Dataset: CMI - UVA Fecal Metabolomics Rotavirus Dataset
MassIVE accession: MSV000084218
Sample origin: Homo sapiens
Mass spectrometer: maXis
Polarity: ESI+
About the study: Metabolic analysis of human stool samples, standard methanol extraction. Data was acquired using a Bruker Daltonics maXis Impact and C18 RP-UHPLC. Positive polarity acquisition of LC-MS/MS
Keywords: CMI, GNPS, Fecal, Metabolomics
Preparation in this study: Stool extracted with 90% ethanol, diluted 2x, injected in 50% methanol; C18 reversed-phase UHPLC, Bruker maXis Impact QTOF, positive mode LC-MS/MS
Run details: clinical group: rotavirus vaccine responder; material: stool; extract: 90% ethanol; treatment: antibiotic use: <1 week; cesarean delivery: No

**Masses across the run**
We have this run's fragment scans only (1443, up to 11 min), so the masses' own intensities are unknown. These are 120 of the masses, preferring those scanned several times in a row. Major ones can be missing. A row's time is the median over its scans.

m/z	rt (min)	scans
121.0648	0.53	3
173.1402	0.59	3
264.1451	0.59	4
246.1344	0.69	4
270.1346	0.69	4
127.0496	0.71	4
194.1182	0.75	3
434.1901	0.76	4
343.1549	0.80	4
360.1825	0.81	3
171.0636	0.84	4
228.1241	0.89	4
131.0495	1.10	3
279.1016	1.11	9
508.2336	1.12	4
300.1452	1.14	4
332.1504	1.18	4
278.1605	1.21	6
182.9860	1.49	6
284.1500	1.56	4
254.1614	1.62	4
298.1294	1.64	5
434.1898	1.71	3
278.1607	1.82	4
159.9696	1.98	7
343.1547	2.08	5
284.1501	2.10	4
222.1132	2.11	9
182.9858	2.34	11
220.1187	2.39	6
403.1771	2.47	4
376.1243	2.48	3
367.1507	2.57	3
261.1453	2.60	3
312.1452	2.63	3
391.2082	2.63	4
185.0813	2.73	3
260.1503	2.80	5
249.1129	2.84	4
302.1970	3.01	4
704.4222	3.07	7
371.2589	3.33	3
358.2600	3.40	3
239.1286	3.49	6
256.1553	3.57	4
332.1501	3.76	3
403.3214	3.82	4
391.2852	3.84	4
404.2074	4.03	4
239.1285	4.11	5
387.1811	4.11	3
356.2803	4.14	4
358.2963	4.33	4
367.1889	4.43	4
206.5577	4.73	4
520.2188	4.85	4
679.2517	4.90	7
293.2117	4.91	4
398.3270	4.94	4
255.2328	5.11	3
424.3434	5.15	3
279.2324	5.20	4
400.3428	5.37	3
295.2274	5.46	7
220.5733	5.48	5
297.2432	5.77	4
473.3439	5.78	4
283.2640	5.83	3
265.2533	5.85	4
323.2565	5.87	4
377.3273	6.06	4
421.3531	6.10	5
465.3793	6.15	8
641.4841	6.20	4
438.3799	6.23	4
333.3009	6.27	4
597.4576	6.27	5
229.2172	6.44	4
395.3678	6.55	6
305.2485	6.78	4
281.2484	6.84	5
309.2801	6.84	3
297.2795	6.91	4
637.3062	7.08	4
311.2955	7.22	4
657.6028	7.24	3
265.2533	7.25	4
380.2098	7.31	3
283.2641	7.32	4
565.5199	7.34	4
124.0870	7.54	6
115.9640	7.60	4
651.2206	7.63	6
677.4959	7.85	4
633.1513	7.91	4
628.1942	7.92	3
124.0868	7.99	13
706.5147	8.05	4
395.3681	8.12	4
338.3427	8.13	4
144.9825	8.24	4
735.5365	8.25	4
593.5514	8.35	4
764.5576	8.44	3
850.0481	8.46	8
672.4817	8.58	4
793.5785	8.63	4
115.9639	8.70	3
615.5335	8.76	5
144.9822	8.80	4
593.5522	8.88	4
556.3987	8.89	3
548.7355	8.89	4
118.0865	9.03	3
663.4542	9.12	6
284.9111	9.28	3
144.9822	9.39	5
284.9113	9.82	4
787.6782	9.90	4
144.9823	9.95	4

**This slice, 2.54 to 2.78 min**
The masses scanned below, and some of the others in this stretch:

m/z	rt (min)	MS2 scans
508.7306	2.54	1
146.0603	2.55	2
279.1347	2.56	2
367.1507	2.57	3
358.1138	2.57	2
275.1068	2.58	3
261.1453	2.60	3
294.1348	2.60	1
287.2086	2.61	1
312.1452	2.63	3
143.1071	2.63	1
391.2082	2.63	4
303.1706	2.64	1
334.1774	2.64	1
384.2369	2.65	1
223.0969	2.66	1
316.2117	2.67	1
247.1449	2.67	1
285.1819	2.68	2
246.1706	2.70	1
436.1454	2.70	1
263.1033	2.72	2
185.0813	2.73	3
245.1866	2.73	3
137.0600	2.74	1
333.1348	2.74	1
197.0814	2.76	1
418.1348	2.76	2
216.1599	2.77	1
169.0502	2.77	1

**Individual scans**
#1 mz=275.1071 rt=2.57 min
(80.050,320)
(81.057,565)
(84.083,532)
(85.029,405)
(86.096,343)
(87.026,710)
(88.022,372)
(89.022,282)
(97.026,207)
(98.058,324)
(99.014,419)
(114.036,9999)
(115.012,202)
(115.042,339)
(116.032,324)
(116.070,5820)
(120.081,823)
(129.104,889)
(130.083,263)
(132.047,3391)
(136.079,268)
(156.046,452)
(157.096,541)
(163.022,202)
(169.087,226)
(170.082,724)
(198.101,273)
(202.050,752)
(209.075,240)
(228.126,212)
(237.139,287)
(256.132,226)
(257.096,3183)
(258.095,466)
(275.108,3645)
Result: Likely formula C11H18N2O4S ([M+H]+, ion C11H19N2O4S+). Estimated probability 0.94. Likely class: Carboxylic acids and derivatives.
Peak assignments: 275.108 C11H19N2O4S+ precursor; 257.096 C11H17N2O3S+ (loss of H2O); 170.082 C8H12NO3+ (loss of C3H7NOS); 157.096 C7H13N2O2+ (loss of C4H6O2S); 132.047 C5H10NOS+ (loss of C6H9NO3); 120.081 C8H10N+ (loss of C3H9NO4S); 116.070 C5H10NO2+ (loss of C6H9NO2S); 114.036 C5H8NS+ (loss of C6H11NO4); 87.026 C4H7S+ (loss of C7H12N2O4); 85.029 C4H5O2+ (loss of C7H14N2O2S)

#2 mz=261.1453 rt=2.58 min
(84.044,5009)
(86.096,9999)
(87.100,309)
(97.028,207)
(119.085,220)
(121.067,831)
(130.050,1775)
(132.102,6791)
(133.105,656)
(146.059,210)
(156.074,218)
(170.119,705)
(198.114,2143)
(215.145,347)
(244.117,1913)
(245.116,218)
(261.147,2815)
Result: [M+H]+ of gamma-Glutamylleucine (C11H20N2O5); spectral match. CC(C)CC(NC(=O)CCC(N)C(=O)O)C(=O)O A positional isomer or stereoisomer could give the same spectrum. Belongs to Organic acids and derivatives > Carboxylic acids and derivatives.
Peak assignments: 261.147 C11H21N2O5+ precursor; 198.114 C10H16NO3+ (loss of CH5NO2); 132.102 C6H14NO2+ (loss of C5H7NO3); 130.050 C5H8NO3+ (loss of C6H13NO2); 86.096 C5H12N+ (loss of C6H9NO5); 84.044 C4H6NO+ (loss of C7H15NO4)

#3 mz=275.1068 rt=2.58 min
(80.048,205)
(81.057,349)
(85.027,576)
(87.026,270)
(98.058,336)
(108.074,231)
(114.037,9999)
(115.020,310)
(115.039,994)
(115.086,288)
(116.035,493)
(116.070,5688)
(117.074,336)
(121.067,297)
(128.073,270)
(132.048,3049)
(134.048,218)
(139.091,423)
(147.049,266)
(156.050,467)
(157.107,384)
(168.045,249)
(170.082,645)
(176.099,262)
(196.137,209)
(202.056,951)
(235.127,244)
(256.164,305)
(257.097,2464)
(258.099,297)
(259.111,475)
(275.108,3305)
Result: Likely formula C11H18N2O4S ([M+H]+, ion C11H19N2O4S+). Estimated probability 0.93. Likely class: Carboxylic acids and derivatives.
Peak assignments: 275.108 C11H19N2O4S+ precursor; 170.082 C8H12NO3+ (loss of C3H7NOS); 132.048 C5H10NOS+ (loss of C6H9NO3); 116.070 C5H10NO2+ (loss of C6H9NO2S); 116.035 C4H6NO3+ (loss of C7H13NOS); 114.037 C5H8NS+ (loss of C6H11NO4)

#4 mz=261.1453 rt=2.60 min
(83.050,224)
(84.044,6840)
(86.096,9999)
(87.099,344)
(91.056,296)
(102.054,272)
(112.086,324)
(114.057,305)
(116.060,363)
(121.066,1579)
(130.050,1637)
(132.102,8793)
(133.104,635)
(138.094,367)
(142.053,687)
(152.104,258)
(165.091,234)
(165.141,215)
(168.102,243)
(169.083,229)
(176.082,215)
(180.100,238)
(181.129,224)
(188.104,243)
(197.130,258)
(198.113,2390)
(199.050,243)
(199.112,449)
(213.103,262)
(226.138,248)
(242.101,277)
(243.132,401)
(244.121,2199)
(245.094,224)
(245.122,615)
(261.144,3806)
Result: [M+H]+ of gamma-Glutamylleucine (C11H20N2O5); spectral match. CC(C)CC(NC(=O)CCC(N)C(=O)O)C(=O)O Regioisomers cannot be ruled out by MS2. Belongs to Organic acids and derivatives / Carboxylic acids and derivatives.
Peak assignments: 261.144 C11H21N2O5+ precursor; 198.113 C10H16NO3+ (loss of CH5NO2); 169.083 C4H13N2O5+ (loss of C7H8); 132.102 C6H14NO2+ (loss of C5H7NO3); 130.050 C5H8NO3+ (loss of C6H13NO2); 86.096 C5H12N+ (loss of C6H9NO5); 84.044 C4H6NO+ (loss of C7H15NO4)

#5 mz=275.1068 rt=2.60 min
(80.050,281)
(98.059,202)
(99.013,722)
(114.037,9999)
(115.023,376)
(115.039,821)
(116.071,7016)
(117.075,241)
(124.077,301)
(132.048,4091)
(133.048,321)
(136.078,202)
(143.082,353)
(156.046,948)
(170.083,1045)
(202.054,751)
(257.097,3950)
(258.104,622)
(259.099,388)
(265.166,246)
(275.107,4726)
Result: Likely formula C11H18N2O4S ([M+H]+, ion C11H19N2O4S+). Estimated probability 0.95. Likely class: Carboxylic acids and derivatives.
Peak assignments: 275.107 C11H19N2O4S+ precursor; 202.054 C8H12NO3S+ (loss of C3H7NO); 170.083 C11H10N2+•; 132.048 C5H10NOS+ (loss of C6H9NO3); 116.071 C5H10NO2+ (loss of C6H9NO2S); 114.037 C5H8NS+ (loss of C6H11NO4)

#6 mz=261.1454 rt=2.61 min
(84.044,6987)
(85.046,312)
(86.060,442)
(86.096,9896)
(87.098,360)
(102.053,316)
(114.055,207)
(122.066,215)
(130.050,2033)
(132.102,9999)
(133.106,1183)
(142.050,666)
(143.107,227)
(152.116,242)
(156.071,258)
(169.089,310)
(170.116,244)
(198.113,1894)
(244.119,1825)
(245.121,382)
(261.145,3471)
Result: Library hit: gamma-Glutamylleucine; C11H20N2O5; [M+H]+; CC(C)CC(NC(=O)CCC(N)C(=O)O)C(=O)O. Regioisomers cannot be ruled out by MS2. (Carboxylic acids and derivatives).
Peak assignments: 261.145 C11H21N2O5+ precursor; 198.113 C10H16NO3+ (loss of CH5NO2); 142.050 C6H8NO3+ (loss of C5H13NO2); 132.102 C6H14NO2+ (loss of C5H7NO3); 130.050 C5H8NO3+ (loss of C6H13NO2); 86.096 C5H12N+ (loss of C6H9NO5); 86.060 C4H8NO+ (loss of C7H13NO4); 84.044 C4H6NO+ (loss of C7H15NO4)

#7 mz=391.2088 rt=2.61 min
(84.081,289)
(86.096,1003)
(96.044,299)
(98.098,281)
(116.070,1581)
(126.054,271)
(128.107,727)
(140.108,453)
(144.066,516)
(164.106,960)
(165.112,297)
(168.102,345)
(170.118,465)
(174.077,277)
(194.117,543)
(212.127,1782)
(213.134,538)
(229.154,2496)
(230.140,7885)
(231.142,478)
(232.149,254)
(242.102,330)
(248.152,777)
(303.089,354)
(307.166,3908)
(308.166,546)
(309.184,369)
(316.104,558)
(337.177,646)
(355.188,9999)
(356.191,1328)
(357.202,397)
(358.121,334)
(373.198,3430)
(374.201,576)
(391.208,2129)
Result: Likely formula C17H30N2O8 ([M+H]+, ion C17H31N2O8+). Estimated probability 0.91.
Structure candidates for C17H30N2O8 [M+H]+, most likely first: 0.17 CC(C)CC(NCC(=O)C(O)C(O)C(O)CO)C(=O)N1CCCC1C(=O)O (in silico); 0.03 CCC(C)C(NCC(=O)C(O)C(O)C(O)CO)C(=O)N1CCCC1C(=O)O (in silico); 0.80 other
Peak assignments: 391.208 C17H31N2O8+ precursor; 373.198 C17H29N2O7+ (loss of H2O); 355.188 C17H27N2O6+ (loss of 2 H2O); 337.177 C17H25N2O5+ (loss of 3 H2O); 307.166 C16H23N2O4+; 229.154 C11H21N2O3+ (loss of C6H10O5); 212.127 C11H18NO3+ (loss of C6H13NO5); 194.117 C11H16NO2+ (loss of C6H15NO6); 170.118 C9H16NO2+; 164.106 C10H14NO+; 144.066 C6H10NO3+; 140.108 C8H14NO+; 128.107 C7H14NO+; 116.070 C5H10NO2+; 86.096 C5H12N+

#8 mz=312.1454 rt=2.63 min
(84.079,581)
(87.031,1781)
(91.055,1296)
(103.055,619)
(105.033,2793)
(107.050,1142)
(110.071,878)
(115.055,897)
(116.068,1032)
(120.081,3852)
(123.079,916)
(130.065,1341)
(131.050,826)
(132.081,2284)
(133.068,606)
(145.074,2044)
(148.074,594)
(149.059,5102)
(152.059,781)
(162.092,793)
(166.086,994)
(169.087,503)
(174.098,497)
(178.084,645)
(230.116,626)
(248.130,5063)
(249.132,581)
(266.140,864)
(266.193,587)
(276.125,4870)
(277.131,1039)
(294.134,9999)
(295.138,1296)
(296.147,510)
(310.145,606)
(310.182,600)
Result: Likely formula C15H21NO6 ([M+H]+, ion C15H22NO6+). Estimated probability 0.94.
Peak assignments: 294.134 C15H20NO5+ (loss of H2O); 169.087 C9H13O3+ (loss of C6H9NO3); 166.086 C9H12NO2+ (loss of C6H10O4); 162.092 C10H12NO+ (loss of C5H10O5); 132.081 C9H10N+ (loss of C6H12O6); 131.050 C9H7O+ (loss of C6H15NO5); 130.065 C9H8N+ (loss of C6H14O6); 120.081 C8H10N+ (loss of C7H12O6); 115.055 C9H7+ (loss of C6H15NO6); 107.050 C7H7O+; 105.033 C7H5O+; 103.055 C8H7+; 91.055 C7H7+

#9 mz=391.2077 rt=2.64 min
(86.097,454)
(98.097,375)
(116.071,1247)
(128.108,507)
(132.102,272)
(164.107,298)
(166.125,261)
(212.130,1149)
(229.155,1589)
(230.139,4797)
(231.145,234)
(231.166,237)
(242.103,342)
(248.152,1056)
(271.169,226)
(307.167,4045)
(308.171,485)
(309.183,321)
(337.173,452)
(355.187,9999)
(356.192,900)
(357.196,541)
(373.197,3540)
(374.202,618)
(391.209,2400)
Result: Likely formula C17H30N2O8 ([M+H]+, ion C17H31N2O8+). Estimated probability 0.91. Likely class: Carboxylic acids and derivatives.
Structure candidates for C17H30N2O8 [M+H]+, most likely first: 0.17 CC(C)CC(NCC(=O)C(O)C(O)C(O)CO)C(=O)N1CCCC1C(=O)O (in silico); 0.03 CCC(C)C(NCC(=O)C(O)C(O)C(O)CO)C(=O)N1CCCC1C(=O)O (in silico); 0.80 other
Peak assignments: 391.209 C17H31N2O8+ precursor; 373.197 C17H29N2O7+ (loss of H2O); 355.187 C17H27N2O6+ (loss of 2 H2O); 248.152 C14H20N2O2+•; 230.139 C11H20NO4+ (loss of C6H11NO4); 229.155 C11H21N2O3+ (loss of C6H10O5); 212.130 C14H16N2+•; 116.071 C5H10NO2+; 86.097 C5H12N+

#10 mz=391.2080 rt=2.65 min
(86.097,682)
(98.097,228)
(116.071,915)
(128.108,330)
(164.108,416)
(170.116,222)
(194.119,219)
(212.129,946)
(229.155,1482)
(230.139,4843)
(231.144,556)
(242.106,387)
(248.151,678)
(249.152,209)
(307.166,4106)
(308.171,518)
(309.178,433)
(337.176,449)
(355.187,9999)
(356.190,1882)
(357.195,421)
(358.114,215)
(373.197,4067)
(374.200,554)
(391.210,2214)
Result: Likely formula C17H30N2O8 ([M+H]+, ion C17H31N2O8+). Estimated probability 0.91. Likely class: Carboxylic acids and derivatives.
Structure candidates for C17H30N2O8 [M+H]+, most likely first: 0.17 CC(C)CC(NCC(=O)C(O)C(O)C(O)CO)C(=O)N1CCCC1C(=O)O (in silico); 0.03 CCC(C)C(NCC(=O)C(O)C(O)C(O)CO)C(=O)N1CCCC1C(=O)O (in silico); 0.80 other
Peak assignments: 391.210 C17H31N2O8+ precursor; 373.197 C17H29N2O7+ (loss of H2O); 355.187 C17H27N2O6+ (loss of 2 H2O); 337.176 C17H25N2O5+ (loss of 3 H2O); 307.166 C16H23N2O4+; 230.139 C11H20NO4+ (loss of C6H11NO4); 229.155 C11H21N2O3+ (loss of C6H10O5); 212.129 C11H18NO3+ (loss of C6H13NO5); 164.108 C10H14NO+; 116.071 C5H10NO2+; 86.097 C5H12N+

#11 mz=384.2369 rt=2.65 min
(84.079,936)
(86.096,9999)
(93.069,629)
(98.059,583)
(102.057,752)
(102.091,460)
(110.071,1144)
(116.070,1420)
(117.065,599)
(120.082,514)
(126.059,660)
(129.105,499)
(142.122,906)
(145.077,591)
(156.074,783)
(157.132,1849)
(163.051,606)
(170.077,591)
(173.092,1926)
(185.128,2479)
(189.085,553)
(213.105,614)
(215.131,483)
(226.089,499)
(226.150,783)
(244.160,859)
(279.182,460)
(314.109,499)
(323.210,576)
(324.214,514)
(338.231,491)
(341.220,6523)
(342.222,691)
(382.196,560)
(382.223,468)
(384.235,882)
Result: Small ions: 173.092 C7H13N2O3+, 116.070 C5H10NO2+, 110.071 C5H8N3+, 86.096 C5H12N+. Commonly read as 86.096 (leucine or isoleucine immonium), though other structures fit.

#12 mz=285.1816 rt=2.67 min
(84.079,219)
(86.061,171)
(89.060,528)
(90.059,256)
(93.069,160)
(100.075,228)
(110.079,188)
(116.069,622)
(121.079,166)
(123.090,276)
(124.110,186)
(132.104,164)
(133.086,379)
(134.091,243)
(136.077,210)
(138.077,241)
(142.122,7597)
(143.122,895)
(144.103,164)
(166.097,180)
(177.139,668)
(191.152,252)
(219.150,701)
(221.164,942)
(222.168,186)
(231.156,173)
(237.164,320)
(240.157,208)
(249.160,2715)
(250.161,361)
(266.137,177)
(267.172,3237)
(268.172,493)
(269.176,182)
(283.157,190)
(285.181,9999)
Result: Likely formula C14H24N2O4 ([M+H]+, ion C14H25N2O4+). Estimated probability 0.93. Likely class: Carboxylic acids and derivatives.
Peak assignments: 285.181 C14H25N2O4+ precursor; 249.160 C14H21N2O2+ (loss of 2 H2O); 221.164 C13H21N2O+ (loss of CH2O2 + H2O); 219.150 C13H19N2O+; 177.139 C11H17N2+ (loss of C3H8O4); 142.122 C8H16NO+ (loss of C6H9NO3)

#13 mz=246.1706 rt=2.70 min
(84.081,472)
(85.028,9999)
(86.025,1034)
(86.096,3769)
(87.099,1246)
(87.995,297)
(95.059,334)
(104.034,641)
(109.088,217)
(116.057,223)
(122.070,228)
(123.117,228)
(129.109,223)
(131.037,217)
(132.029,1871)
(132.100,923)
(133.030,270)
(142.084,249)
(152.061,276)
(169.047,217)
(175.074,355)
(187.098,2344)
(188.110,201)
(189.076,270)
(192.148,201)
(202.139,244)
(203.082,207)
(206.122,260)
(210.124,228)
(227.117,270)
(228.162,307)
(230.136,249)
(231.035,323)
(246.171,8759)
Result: Ion formula C12H24NO4+; adduct and structure open. Estimated probability 0.99.
Peak assignments: 246.171 C12H24NO4+ precursor; 132.029 C4H6NO4+ (loss of C8H18); 104.034 C3H6NO3+ (loss of C9H18O); 86.096 C5H12N+ (loss of C7H12O4); 85.028 C4H5O2+ (loss of C8H19NO2); 84.081 C5H10N+ (loss of C7H14O4)

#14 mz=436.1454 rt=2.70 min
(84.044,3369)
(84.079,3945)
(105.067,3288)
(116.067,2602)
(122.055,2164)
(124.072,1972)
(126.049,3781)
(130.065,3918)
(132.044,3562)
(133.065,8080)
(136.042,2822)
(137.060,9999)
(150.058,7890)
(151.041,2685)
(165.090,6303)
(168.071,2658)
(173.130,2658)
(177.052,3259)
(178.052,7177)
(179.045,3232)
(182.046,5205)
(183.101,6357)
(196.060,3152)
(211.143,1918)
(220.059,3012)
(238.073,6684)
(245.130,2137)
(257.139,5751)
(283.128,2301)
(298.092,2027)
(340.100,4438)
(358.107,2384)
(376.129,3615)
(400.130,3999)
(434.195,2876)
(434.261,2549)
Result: Best ion formula, uncertain: C17H26NO12+. This ion alone may not settle the call.

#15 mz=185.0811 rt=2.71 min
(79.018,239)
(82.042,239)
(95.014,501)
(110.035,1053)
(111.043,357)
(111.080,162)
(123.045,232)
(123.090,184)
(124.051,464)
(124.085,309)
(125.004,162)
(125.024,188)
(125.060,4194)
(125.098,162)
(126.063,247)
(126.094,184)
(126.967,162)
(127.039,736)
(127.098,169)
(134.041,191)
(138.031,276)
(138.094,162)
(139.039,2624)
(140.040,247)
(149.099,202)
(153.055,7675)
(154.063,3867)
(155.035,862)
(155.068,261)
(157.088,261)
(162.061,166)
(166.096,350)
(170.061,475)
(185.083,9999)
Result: C9H12O4, [M+H]+: 3,4,5-Trimethoxyphenol or an isomer (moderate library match). c1(O)cc(OC)c(OC)c(OC)c1. Compound class: Benzenoids / Phenols.
Peak assignments: 185.083 C9H13O4+ precursor; 155.035 C7H7O4+ (loss of C2H6); 154.063 C8H10O3+•; 153.055 C8H9O3+ (loss of CH4O); 139.039 C7H7O3+ (loss of C2H6O); 127.039 C6H7O3+ (loss of C3H6O); 125.060 C7H9O2+ (loss of C2H4O2); 123.045 C7H7O2+ (loss of C2H6O2); 110.035 C6H6O2+•; 95.014 C5H3O2+ (loss of C4H10O2); 79.018 C5H3O+ (loss of C4H10O3)

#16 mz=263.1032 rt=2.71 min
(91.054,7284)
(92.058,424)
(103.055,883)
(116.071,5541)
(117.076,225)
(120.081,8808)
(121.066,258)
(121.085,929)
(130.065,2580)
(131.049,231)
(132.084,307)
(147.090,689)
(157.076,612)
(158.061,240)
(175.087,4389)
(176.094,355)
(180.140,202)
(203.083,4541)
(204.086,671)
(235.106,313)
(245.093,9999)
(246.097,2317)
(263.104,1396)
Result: [M+H]+ of C13H14N2O4; a weak lead is O=C(O)CC1NC(=O)C(Cc2ccccc2)NC1=O or something close to it. Estimated probability 0.65. Likely class: Carboxylic acids and derivatives.
Peak assignments: 263.104 C13H15N2O4+ precursor; 245.093 C13H13N2O3+ (loss of H2O); 175.087 C10H11N2O+ (loss of C3H4O3); 157.076 C10H9N2+ (loss of C3H6O4); 130.065 C9H8N+ (loss of C4H7NO4); 120.081 C8H10N+ (loss of C5H5NO4); 116.071 C5H10NO2+ (loss of C8H5NO2); 103.055 C8H7+ (loss of C5H8N2O4); 91.054 C7H7+ (loss of C6H8N2O4)

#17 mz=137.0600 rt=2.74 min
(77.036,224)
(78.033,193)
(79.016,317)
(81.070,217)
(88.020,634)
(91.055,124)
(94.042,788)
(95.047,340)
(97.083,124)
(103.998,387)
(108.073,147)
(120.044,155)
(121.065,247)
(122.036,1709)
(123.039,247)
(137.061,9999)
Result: Likely formula C8H8O2 ([M+H]+, ion C8H9O2+). Estimated probability 0.85.
Structure candidates for C8H8O2 [M+H]+, most likely first: 0.09 Anisaldehyde, COc1ccc(C=O)cc1; 0.04 4-methoxycyclohepta-2,4,6-trien-1-one, COc1cccc(=O)cc1; 0.03 1,3-dimethoxycyclohexa-1,3-dien-5-yne, COc1c#ccc(OC)c1; 0.84 other
Peak assignments: 137.061 C8H9O2+ precursor; 122.036 C7H6O2+•; 94.042 C6H6O+•; 91.055 C7H7+ (loss of CH2O2); 81.070 C6H9+ (loss of C2O2)

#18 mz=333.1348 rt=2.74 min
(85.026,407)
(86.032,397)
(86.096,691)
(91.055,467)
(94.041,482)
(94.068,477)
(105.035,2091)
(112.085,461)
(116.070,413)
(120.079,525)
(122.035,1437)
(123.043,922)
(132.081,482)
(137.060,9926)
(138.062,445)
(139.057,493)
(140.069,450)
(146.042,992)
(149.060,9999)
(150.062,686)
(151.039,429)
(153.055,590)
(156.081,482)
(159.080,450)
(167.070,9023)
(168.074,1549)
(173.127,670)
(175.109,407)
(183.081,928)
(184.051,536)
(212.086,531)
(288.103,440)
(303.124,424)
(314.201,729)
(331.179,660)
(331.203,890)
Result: Best ion formula, uncertain: C18H21O6+. This ion alone may not settle the call. Estimated probability 0.89.
Peak assignments: 303.124 C17H19O5+ (loss of CH2O); 183.081 C13H11O+ (loss of C5H10O5); 167.070 C9H11O3+ (loss of C9H10O3); 159.080 C11H11O+ (loss of C7H10O5); 153.055 C8H9O3+ (loss of C10H12O3); 151.039 C8H7O3+ (loss of C10H14O3); 149.060 C9H9O2+ (loss of C9H12O4); 137.060 C8H9O2+ (loss of C10H12O4); 123.043 C7H7O2+; 105.035 C7H5O+; 91.055 C7H7+

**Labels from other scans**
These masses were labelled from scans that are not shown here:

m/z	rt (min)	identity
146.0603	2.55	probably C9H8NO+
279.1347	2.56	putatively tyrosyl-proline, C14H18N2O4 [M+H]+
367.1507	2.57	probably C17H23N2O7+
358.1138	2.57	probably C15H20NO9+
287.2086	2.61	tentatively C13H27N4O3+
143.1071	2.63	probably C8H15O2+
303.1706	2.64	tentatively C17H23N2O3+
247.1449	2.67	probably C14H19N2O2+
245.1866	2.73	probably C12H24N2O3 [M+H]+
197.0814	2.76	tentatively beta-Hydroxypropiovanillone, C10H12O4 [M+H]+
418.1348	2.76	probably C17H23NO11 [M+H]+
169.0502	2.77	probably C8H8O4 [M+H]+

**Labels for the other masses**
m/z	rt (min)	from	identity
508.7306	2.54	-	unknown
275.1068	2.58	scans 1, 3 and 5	probably C11H18N2O4S [M+H]+
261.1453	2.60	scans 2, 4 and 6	putatively gamma-Glutamylleucine or an isomer, C11H20N2O5 [M+H]+
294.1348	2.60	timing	probably [M+H-H2O]+ of the molecule that gives 312.1452 (C15H21NO6)
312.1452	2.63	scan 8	probably C15H21NO6 [M+H]+
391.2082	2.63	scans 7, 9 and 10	probably C17H30N2O8 [M+H]+
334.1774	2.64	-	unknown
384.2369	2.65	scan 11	unknown
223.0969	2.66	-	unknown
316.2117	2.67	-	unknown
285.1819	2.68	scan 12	probably C14H24N2O4 [M+H]+
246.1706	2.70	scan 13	C12H24NO4+
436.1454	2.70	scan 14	tentatively C17H26NO12+
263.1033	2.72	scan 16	tentatively O=C(O)CC1NC(=O)C(Cc2ccccc2)NC1=O or an isomer, C13H14N2O4 [M+H]+
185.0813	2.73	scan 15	tentatively 3,4,5-Trimethoxyphenol or an isomer, C9H12O4 [M+H]+
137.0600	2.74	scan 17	probably C8H8O2 [M+H]+
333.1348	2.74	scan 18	tentatively C18H21O6+
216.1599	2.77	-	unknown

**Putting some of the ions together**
- At 2.63 min, 2 masses probably come from one molecule, C15H21NO6: 312.1452 [M+H]+ and 294.1348 [M+H-H2O]+.